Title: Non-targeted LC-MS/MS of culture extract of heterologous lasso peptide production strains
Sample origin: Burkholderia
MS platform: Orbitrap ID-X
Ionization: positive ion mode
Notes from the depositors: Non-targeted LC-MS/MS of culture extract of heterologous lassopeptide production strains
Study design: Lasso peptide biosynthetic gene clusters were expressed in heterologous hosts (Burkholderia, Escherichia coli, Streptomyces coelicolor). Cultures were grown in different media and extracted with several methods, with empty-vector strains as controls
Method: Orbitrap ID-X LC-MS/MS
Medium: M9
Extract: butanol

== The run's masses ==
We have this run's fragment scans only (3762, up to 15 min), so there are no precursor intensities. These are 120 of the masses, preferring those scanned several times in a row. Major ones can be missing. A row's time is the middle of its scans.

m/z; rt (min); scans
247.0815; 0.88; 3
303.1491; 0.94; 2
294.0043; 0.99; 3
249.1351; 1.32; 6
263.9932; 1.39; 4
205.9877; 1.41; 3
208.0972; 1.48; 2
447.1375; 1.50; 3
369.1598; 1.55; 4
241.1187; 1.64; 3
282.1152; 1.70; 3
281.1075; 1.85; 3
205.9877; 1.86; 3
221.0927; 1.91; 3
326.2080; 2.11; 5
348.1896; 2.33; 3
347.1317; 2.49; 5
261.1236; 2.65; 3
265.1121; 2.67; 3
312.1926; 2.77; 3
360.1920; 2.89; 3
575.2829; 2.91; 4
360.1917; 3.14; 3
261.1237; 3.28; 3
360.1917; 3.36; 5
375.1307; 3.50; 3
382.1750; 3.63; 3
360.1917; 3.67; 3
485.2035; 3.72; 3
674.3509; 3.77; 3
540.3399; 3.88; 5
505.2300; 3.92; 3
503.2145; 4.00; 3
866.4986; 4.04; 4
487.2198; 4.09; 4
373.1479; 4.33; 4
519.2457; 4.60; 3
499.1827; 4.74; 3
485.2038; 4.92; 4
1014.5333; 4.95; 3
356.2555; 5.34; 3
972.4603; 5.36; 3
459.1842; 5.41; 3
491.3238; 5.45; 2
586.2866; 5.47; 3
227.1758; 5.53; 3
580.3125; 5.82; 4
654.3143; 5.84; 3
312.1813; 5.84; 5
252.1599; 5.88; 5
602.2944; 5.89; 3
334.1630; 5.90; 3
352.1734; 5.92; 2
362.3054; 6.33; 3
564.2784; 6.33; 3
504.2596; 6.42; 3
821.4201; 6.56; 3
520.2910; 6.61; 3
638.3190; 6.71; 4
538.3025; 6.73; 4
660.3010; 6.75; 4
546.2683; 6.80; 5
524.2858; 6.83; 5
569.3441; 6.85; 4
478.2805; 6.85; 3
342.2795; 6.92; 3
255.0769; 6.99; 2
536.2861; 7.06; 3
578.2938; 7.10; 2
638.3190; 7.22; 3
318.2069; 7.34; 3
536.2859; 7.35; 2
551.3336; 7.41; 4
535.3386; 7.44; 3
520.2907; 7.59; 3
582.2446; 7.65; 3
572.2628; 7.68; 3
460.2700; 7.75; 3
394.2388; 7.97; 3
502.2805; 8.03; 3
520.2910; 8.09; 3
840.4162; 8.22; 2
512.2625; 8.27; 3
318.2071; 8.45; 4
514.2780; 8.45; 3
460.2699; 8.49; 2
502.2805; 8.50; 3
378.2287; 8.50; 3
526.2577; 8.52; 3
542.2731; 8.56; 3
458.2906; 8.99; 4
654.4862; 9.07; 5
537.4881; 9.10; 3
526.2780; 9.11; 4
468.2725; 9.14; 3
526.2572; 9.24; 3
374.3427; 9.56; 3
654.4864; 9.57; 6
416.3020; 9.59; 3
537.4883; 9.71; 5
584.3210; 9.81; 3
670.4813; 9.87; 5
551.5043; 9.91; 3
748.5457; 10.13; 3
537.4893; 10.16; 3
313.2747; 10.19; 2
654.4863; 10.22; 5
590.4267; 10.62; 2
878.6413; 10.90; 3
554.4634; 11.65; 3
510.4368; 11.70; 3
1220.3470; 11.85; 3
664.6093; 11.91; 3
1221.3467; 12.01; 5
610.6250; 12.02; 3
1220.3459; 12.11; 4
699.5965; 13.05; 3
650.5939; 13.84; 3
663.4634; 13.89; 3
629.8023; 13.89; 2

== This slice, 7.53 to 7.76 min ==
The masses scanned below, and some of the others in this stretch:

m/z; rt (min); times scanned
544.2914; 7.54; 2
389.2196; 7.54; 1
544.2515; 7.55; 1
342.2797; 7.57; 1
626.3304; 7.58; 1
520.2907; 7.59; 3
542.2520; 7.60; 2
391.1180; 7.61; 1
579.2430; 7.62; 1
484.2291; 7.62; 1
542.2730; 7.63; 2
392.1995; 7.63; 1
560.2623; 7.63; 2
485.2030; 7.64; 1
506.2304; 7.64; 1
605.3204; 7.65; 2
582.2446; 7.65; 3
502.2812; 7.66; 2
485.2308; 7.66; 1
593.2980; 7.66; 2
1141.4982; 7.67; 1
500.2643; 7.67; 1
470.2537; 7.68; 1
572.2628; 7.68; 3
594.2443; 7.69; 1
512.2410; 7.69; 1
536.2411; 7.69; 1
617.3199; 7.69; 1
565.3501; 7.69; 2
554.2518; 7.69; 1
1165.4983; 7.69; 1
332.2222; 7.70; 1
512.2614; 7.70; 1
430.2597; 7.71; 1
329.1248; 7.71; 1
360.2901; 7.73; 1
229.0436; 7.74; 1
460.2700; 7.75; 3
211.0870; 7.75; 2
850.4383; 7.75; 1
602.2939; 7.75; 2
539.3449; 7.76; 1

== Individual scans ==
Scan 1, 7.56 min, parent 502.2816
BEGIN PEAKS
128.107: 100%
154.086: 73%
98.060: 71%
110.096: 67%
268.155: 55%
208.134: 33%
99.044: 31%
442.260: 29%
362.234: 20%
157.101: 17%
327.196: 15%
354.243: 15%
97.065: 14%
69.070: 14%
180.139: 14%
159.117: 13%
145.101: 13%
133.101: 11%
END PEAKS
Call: Likely formula C28H41NO8 ([M+H-H2O]+, ion C28H40NO7+).
Possible structures for C28H41NO8 [M+H-H2O]+ (probability):
0.19 Thailanstatin D, CC(=O)OC(C)C=CC(=O)NC1CC(C)C(CC=C(C)C=CC2CC3(CO3)CC(CC(=O)O)O2)OC1C
0.07 CC(=O)OC(C)C=CC(=O)NC1CC(C)C(CC=C(C)C=CC2OC(CC=O)CC3(CO3)C2O)OC1C
0.06 Spliceostatin D, C=C1CC(CC(=O)O)OC(C=CC(C)=CCC2OC(C)C(NC(=O)C=CC(C)OC(C)=O)CC2C)C1O
0.68 other
Fragment ions:
69.070 C5H9+
97.065 C6H9O+
98.060 C5H8NO+
99.044 C5H7O2+
110.096 C7H12N+
128.107 C7H14NO+
133.101 C10H13+
145.101 C11H13+
154.086 C8H12NO2+
157.101 C12H13+
159.117 C12H15+
180.139 C11H18NO+
208.134 C12H18NO2+
268.155 C14H22NO4+
327.196 C21H27O3+
354.243 C23H32NO2+
442.260 C26H36NO5+ loss of C2H4O2

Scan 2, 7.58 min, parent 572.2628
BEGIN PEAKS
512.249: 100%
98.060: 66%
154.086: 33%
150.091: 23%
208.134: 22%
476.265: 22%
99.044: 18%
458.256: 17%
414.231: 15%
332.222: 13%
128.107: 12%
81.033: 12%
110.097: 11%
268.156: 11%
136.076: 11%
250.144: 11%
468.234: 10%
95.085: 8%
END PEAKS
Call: Likely formula C28H42ClNO9 ([M+H]+, ion C28H43ClNO9+).
Possible structures for C28H42ClNO9 [M+H]+ (probability):
0.56 Thailanstatin B, CC(=O)OC(C)C=CC(=O)NC1CC(C)C(CC=C(C)C=CC2OC(CC(=O)O)CC(O)(CCl)C2O)OC1C
0.44 other
Fragment ions:
81.033 C5H5O+
95.085 C7H11+
98.060 C5H8NO+
99.044 C5H7O2+
110.097 C7H12N+
128.107 C7H14NO+
136.076 C8H10NO+
150.091 C9H12NO+
154.086 C8H12NO2+
208.134 C12H18NO2+
250.144 C14H20NO3+
332.222 C20H30NO3+
414.231 C26H35ClO2+•
476.265 C26H38NO7+ loss of C2H5ClO2

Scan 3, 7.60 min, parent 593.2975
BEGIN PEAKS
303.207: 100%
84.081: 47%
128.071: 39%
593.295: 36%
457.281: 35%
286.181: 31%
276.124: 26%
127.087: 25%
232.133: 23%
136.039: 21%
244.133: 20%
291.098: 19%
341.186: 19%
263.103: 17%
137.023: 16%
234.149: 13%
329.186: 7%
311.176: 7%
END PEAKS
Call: Fragments with one fitting formula: 128.071 C6H10NO2+, 127.087 C6H11N2O+, 84.081 C5H10N+. Ranked ion formulas (unconfirmed): C32H41N4O7+ 0.13. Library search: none.

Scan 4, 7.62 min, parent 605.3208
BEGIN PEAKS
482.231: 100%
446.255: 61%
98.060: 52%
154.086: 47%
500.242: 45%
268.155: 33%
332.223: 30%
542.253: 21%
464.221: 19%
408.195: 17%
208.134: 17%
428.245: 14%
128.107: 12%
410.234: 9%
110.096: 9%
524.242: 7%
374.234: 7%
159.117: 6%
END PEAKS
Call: Fragments with one fitting formula: 159.117 C12H15+, 154.086 C8H12NO2+, 128.107 C7H14NO+, 110.096 C7H12N+, 98.060 C5H8NO+. Ranked ion formulas (unconfirmed): C33H46N2NaO7+ 0.14. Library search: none.

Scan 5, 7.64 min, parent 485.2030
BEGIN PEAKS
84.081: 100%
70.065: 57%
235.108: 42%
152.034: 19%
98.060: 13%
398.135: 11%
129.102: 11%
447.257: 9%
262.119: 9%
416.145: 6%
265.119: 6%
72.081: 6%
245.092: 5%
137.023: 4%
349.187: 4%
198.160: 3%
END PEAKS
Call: Tentative composition C24H29N4O7+.
Fragment ions:
70.065 C4H8N+
72.081 C4H10N+
84.081 C5H10N+
98.060 C5H8NO+
129.102 C6H13N2O+
137.023 C7H5O3+
152.034 C7H6NO3+
235.108 C12H15N2O3+
245.092 C13H13N2O3+
262.119 C13H16N3O3+
265.119 C13H17N2O4+
398.135 C20H20N3O6+ loss of C4H9NO
416.145 C20H22N3O7+ loss of C4H7N

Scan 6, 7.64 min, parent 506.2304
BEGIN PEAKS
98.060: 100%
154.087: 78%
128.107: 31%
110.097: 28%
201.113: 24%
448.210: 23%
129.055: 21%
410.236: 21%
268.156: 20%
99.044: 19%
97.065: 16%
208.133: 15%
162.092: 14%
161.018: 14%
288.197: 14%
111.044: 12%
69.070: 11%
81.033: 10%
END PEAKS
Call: Tentative composition C27H37ClNO6+. Another ion of the same compound would help confirm this.
Fragment ions:
69.070 C5H9+
81.033 C5H5O+
97.065 C6H9O+
98.060 C5H8NO+
99.044 C5H7O2+
110.097 C7H12N+
111.044 C6H7O2+
128.107 C7H14NO+
129.055 C6H9O3+
154.087 C8H12NO2+
162.092 C10H12NO+
201.113 C10H17O4+
208.133 C12H18NO2+

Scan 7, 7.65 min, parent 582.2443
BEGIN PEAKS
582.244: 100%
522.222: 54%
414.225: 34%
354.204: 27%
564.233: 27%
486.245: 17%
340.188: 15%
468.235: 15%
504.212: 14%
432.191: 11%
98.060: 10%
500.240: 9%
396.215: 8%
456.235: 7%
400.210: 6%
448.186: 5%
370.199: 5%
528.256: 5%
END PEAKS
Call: Likely formula C27H42ClNO9 ([M+Na]+, ion C27H42ClNNaO9+).
Fragment ions:
98.060 C5H8NO+
432.191 C22H32ClNNaO4+
448.186 C22H32ClNNaO5+
504.212 C25H36ClNNaO6+ loss of C2H6O3
522.222 C25H38ClNNaO7+ loss of C2H4O2
564.233 C27H40ClNNaO8+ loss of H2O
582.244 C27H42ClNNaO9+ precursor

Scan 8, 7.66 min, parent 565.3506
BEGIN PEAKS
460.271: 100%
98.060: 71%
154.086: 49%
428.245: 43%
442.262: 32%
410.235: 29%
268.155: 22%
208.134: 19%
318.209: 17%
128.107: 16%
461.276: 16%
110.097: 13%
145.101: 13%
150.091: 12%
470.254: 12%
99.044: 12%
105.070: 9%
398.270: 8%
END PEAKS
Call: Likely formula C30H45NO8 ([M+NH4]+, ion C30H49N2O8+).
Possible structures for C30H45NO8 [M+NH4]+ (probability):
0.09 CC(C=CC1CC2(CO2)CC(CC(=O)O)O1)=CCC1OC(C)C(NC(=O)C=CC(C)OC(=O)C(C)C)CC1C (in silico)
0.06 COC(=O)CC1CC2(CO2)C(C)C(C=CC(C)=CCC2OC(C)C(NC(=O)C=CC(C)OC(C)=O)CC2C)O1
0.06 CCC(=O)CC1CC2(CO2)C(O)C(C=CC(C)=CCC2OC(C)C(NC(=O)C=CC(C)OC(C)=O)CC2C)O1
0.79 other
Fragment ions:
98.060 C5H8NO+
99.044 C5H7O2+
105.070 C8H9+
110.097 C7H12N+
128.107 C7H14NO+
145.101 C11H13+
150.091 C9H12NO+
154.086 C8H12NO2+
208.134 C12H18NO2+
398.270 C25H36NO3+
460.271 C29H36N2O3+•
470.254 C27H36NO6+

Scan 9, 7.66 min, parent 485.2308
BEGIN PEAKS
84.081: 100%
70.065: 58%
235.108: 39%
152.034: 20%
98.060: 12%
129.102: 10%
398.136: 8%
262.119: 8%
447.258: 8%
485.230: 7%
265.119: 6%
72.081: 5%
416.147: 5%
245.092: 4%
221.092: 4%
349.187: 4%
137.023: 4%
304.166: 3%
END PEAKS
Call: Fragments with one fitting formula: 129.102 C6H13N2O+, 98.060 C5H8NO+, 84.081 C5H10N+, 72.081 C4H10N+, 70.065 C4H8N+. Ranked ion formulas (unconfirmed): C27H29N6O3+ 0.12. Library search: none.

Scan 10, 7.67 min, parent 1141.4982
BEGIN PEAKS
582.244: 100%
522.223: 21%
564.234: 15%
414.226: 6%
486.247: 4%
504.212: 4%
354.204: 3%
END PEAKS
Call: Appears at about the same time as scan 7, and the two masses fit one molecule, C27H42ClNO9, as [M+Na]+ there and [2M+Na]+ here. So this ion is probably C54H84Cl2N2NaO18+.

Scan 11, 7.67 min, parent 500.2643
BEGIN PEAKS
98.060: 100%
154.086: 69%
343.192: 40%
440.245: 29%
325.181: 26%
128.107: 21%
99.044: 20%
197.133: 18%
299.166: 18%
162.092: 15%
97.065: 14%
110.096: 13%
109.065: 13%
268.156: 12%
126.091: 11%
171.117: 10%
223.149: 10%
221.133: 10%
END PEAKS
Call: The ion is C28H38NO7+.
Fragment ions:
97.065 C6H9O+
98.060 C5H8NO+
99.044 C5H7O2+
109.065 C7H9O+
110.096 C7H12N+
126.091 C7H12NO+
128.107 C7H14NO+
154.086 C8H12NO2+
162.092 C10H12NO+
171.117 C13H15+
197.133 C15H17+
223.149 C17H19+

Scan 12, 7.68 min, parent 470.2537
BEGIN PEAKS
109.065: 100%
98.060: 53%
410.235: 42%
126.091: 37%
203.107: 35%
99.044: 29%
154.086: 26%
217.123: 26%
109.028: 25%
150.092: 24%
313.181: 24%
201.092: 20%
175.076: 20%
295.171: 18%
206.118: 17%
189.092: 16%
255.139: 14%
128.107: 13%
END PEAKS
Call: The ion is C27H36NO6+.
Fragment ions:
98.060 C5H8NO+
99.044 C5H7O2+
109.028 C6H5O2+
109.065 C7H9O+
126.091 C7H12NO+
128.107 C7H14NO+
150.092 C9H12NO+
154.086 C8H12NO2+
175.076 C11H11O2+
189.092 C12H13O2+
201.092 C13H13O2+
203.107 C13H15O2+
206.118 C12H16NO2+
217.123 C14H17O2+

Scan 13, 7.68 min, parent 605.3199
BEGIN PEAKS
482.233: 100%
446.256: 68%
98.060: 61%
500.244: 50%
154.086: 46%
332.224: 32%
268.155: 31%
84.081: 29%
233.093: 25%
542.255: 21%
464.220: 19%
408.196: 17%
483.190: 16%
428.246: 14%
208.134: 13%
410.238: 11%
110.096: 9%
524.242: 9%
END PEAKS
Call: Fragments with one fitting formula: 154.086 C8H12NO2+, 110.096 C7H12N+, 98.060 C5H8NO+, 84.081 C5H10N+. No formula scored well. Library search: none.

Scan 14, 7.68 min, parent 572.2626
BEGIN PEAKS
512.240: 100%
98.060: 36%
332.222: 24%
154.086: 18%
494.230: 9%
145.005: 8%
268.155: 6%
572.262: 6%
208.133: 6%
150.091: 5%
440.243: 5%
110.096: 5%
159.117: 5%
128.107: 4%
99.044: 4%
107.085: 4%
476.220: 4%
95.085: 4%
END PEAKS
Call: Likely formula C28H42ClNO9 ([M+H]+, ion C28H43ClNO9+).
Possible structures for C28H42ClNO9 [M+H]+ (probability):
0.56 Thailanstatin B, CC(=O)OC(C)C=CC(=O)NC1CC(C)C(CC=C(C)C=CC2OC(CC(=O)O)CC(O)(CCl)C2O)OC1C
0.44 other
Fragment ions:
98.060 C5H8NO+
110.096 C7H12N+
145.005 C6H6ClO2+
150.091 C9H12NO+
154.086 C8H12NO2+
159.117 C12H15+
208.133 C12H18NO2+
268.155 C14H22NO4+
332.222 C20H30NO3+
440.243 C26H34NO5+
494.230 C26H37ClNO6+ loss of C2H6O3
512.240 C26H39ClNO7+ loss of C2H4O2
572.262 C28H43ClNO9+ precursor

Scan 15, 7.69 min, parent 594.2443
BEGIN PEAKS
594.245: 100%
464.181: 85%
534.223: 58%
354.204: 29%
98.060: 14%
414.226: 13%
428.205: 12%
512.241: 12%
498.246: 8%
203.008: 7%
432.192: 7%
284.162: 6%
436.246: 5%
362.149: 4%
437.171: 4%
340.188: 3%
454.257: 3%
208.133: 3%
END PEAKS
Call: Elutes with scan 2, and the two masses fit one molecule, C28H42ClNO9, as [M+H]+ there and [M+Na]+ here. Tentatively Thailanstatin B, CC(=O)OC(C)C=CC(=O)NC1CC(C)C(CC=C(C)C=CC2OC(CC(=O)O)CC(O)(CCl)C2O)OC1C or a related isomer (C28H42ClNO9, [M+Na]+).
Possible structures for C28H42ClNO9 [M+Na]+ (probability):
0.38 Thailanstatin B, CC(=O)OC(C)C=CC(=O)NC1CC(C)C(CC=C(C)C=CC2OC(CC(=O)O)CC(O)(CCl)C2O)OC1C
0.62 other
Fragment ions:
98.060 C5H8NO+
203.008 C6H9ClNaO4+
362.149 C18H26ClNNaO3+
432.192 C22H32ClNNaO4+
464.181 C22H32ClNNaO6+
512.241 C26H39ClNO7+ loss of C2H3NaO2
534.223 C26H38ClNNaO7+ loss of C2H4O2
594.245 C28H42ClNNaO9+ precursor

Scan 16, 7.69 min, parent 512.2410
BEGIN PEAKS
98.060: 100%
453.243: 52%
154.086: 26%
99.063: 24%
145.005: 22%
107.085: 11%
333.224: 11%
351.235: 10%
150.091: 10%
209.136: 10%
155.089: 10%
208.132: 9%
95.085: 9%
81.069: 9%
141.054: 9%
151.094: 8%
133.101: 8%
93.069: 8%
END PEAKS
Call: Fragments with one fitting formula: 133.101 C10H13+, 107.085 C8H11+, 95.085 C7H11+, 93.069 C7H9+, 81.069 C6H9+. No formula scored well. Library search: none.

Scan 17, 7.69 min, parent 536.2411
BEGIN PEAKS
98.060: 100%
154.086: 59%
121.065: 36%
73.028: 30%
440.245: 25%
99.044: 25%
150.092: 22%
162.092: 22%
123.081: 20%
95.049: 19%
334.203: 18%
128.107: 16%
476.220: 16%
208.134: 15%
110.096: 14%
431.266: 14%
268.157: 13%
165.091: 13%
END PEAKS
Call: Tentative composition C28H39ClNO7+.
Fragment ions:
73.028 C3H5O2+
95.049 C6H7O+
98.060 C5H8NO+
99.044 C5H7O2+
110.096 C7H12N+
121.065 C8H9O+
123.081 C8H11O+
128.107 C7H14NO+
150.092 C9H12NO+
154.086 C8H12NO2+
162.092 C10H12NO+
165.091 C10H13O2+
208.134 C12H18NO2+
431.266 C25H37NO5+•
476.220 C26H35ClNO5+ loss of C2H4O2

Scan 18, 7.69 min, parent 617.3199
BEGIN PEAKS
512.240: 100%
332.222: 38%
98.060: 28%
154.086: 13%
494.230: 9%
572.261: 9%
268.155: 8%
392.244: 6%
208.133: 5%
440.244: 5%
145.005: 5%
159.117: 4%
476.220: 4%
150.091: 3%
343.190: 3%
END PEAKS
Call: Fragments with one fitting formula: 154.086 C8H12NO2+, 98.060 C5H8NO+. No formula scored well. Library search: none.

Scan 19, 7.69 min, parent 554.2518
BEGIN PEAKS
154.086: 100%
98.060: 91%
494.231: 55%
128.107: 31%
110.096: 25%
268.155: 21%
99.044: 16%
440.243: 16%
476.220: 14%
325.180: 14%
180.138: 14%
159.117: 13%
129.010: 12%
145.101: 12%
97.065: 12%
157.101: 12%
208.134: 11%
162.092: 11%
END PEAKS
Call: Comes out with scan 2, and together they fit one molecule, C28H42ClNO9, as [M+H]+ there and [M+H-H2O]+ here. So this ion is probably C28H41ClNO8+.
Fragment ions:
97.065 C6H9O+
98.060 C5H8NO+
99.044 C5H7O2+
110.096 C7H12N+
128.107 C7H14NO+
129.010 C6H6ClO+
145.101 C11H13+
154.086 C8H12NO2+
157.101 C12H13+
159.117 C12H15+
162.092 C10H12NO+
180.138 C11H18NO+
208.134 C12H18NO2+
268.155 C14H22NO4+
325.180 C21H25O3+
440.243 C26H34NO5+
476.220 C26H35ClNO5+ loss of C2H6O3
494.231 C26H37ClNO6+ loss of C2H4O2

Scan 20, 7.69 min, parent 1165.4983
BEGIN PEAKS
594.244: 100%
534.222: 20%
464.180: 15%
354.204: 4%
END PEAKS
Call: Elutes with scan 15, and together they fit one molecule, C28H42ClNO9, as [M+Na]+ there and [2M+Na]+ here. The ion is then C56H84Cl2N2NaO18+.

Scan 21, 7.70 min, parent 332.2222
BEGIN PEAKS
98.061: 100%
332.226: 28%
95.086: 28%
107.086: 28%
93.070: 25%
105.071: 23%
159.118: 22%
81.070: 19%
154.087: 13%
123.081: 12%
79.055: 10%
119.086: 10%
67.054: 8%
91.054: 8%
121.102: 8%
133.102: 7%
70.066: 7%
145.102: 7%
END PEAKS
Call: The ion is C20H30NO3+. May be an in-source fragment.
Fragment ions:
67.054 C5H7+
70.066 C4H8N+
79.055 C6H7+
81.070 C6H9+
91.054 C7H7+
93.070 C7H9+
95.086 C7H11+
98.061 C5H8NO+
105.071 C8H9+
107.086 C8H11+
119.086 C9H11+
123.081 C8H11O+
133.102 C10H13+
145.102 C11H13+
154.087 C8H12NO2+
159.118 C12H15+
332.226 C20H30NO3+ precursor

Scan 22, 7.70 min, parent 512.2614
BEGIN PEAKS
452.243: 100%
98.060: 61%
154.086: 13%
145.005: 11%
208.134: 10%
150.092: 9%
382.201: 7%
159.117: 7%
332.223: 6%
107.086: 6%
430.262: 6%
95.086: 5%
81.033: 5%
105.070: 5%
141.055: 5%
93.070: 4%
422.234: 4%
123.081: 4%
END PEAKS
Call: Likely formula C27H39NO7 ([M+Na]+, ion C27H39NNaO7+). Another ion of the same compound would help confirm this.
Fragment ions:
81.033 C5H5O+
93.070 C7H9+
95.086 C7H11+
98.060 C5H8NO+
105.070 C8H9+
107.086 C8H11+
123.081 C8H11O+
141.055 C7H9O3+
150.092 C9H12NO+
154.086 C8H12NO2+
159.117 C12H15+
208.134 C12H18NO2+
332.223 C20H30NO3+
382.201 C23H28NO4+
452.243 C27H34NO5+

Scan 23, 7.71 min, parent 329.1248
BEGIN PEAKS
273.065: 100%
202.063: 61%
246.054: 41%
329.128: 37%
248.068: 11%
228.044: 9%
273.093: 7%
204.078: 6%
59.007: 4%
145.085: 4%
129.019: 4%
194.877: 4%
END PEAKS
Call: Tentative composition C16H17N4O4+.

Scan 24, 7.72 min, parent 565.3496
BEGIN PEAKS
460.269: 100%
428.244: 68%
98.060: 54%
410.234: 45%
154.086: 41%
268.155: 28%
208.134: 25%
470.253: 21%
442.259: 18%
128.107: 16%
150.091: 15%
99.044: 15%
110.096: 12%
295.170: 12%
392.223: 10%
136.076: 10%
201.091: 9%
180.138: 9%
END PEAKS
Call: Tentatively CCC(=O)CC1CC2(CO2)C(O)C(C=CC(C)=CCC2OC(C)C(NC(=O)C=CC(C)OC(C)=O)CC2C)O1 or a related isomer (C30H45NO8, [M+NH4]+).
Fragment ions:
98.060 C5H8NO+
99.044 C5H7O2+
110.096 C7H12N+
128.107 C7H14NO+
136.076 C8H10NO+
150.091 C9H12NO+
154.086 C8H12NO2+
180.138 C11H18NO+
201.091 C13H13O2+
208.134 C12H18NO2+
268.155 C14H22NO4+
295.170 C20H23O2+
460.269 C26H38NO6+
470.253 C27H36NO6+

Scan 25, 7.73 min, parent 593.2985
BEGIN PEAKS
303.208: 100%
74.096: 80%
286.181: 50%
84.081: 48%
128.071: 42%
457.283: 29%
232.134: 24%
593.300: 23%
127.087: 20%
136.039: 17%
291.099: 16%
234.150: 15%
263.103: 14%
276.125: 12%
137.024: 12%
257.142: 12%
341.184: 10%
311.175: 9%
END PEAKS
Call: Fragments with one fitting formula: 128.071 C6H10NO2+, 127.087 C6H11N2O+, 84.081 C5H10N+, 74.096 C4H12N+. No formula scored well. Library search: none.

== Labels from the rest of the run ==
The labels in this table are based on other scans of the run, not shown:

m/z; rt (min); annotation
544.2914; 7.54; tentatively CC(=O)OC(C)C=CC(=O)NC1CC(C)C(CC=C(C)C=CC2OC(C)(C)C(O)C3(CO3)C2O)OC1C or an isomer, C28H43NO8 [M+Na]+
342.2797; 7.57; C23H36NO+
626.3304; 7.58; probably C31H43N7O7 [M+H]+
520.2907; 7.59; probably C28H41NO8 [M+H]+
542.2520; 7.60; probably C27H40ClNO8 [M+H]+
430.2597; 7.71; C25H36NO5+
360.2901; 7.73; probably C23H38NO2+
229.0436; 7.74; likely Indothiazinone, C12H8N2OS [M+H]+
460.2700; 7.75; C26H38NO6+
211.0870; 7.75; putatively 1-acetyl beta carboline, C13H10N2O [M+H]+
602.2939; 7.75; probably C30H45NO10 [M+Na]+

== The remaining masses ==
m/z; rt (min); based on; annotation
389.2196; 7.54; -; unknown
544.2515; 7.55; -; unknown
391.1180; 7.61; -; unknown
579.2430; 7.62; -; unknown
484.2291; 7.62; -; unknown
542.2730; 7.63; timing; probably [M+Na]+ of the molecule that gives 520.2907 (C28H41NO8)
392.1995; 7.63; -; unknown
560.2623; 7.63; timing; probably [M+H]+ of the molecule that gives 582.2446 (C27H42ClNO9)
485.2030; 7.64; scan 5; tentatively C24H29N4O7+
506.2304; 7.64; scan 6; tentatively C27H37ClNO6+
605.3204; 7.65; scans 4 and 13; unknown
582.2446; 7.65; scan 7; probably C27H42ClNO9 [M+Na]+
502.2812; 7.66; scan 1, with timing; probably [M+H-H2O]+ of the molecule that gives 520.2907 (C28H41NO8)
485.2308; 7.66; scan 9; unknown
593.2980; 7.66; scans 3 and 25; unknown
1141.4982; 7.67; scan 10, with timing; probably [2M+Na]+ of the molecule that gives 582.2446 (C27H42ClNO9)
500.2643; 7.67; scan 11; C28H38NO7+
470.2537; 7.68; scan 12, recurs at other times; C27H36NO6+ (perhaps background, or a peak's tail)
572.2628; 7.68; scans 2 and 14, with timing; probably [M+H]+ of the molecule that gives 594.2443 (tentatively Thailanstatin B or an isomer)
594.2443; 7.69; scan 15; tentatively Thailanstatin B or an isomer, C28H42ClNO9 [M+Na]+
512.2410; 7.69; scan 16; unknown
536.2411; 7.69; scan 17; tentatively C28H39ClNO7+
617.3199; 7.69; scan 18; unknown
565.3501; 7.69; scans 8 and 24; tentatively CCC(=O)CC1CC2(CO2)C(O)C(C=CC(C)=CCC2OC(C)C(NC(=O)C=CC(C)OC(C)=O)CC2C)O1 or an isomer, C30H45NO8 [M+NH4]+
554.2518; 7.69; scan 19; probably C28H40ClNO8 [M+H]+
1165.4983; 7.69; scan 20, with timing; probably [2M+Na]+ of the molecule that gives 594.2443 (tentatively Thailanstatin B or an isomer)
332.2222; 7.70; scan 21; C20H30NO3+
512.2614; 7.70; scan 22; probably C27H39NO7 [M+Na]+
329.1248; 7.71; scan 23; tentatively C16H17N4O4+
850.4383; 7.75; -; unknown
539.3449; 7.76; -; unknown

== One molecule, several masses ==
- At 7.59 min, 3 masses probably come from one molecule, C28H41NO8: 520.2907 [M+H]+, 542.2730 [M+Na]+ and 502.2812 [M+H-H2O]+.
- At 7.65 min, 3 masses probably come from one molecule, C27H42ClNO9: 582.2446 [M+Na]+, 560.2623 [M+H]+ and 1141.4982 [2M+Na]+.
- At 7.69 min, 3 masses probably come from one molecule, tentatively Thailanstatin B or an isomer (C28H42ClNO9): 594.2443 [M+Na]+, 572.2628 [M+H]+ and 1165.4983 [2M+Na]+.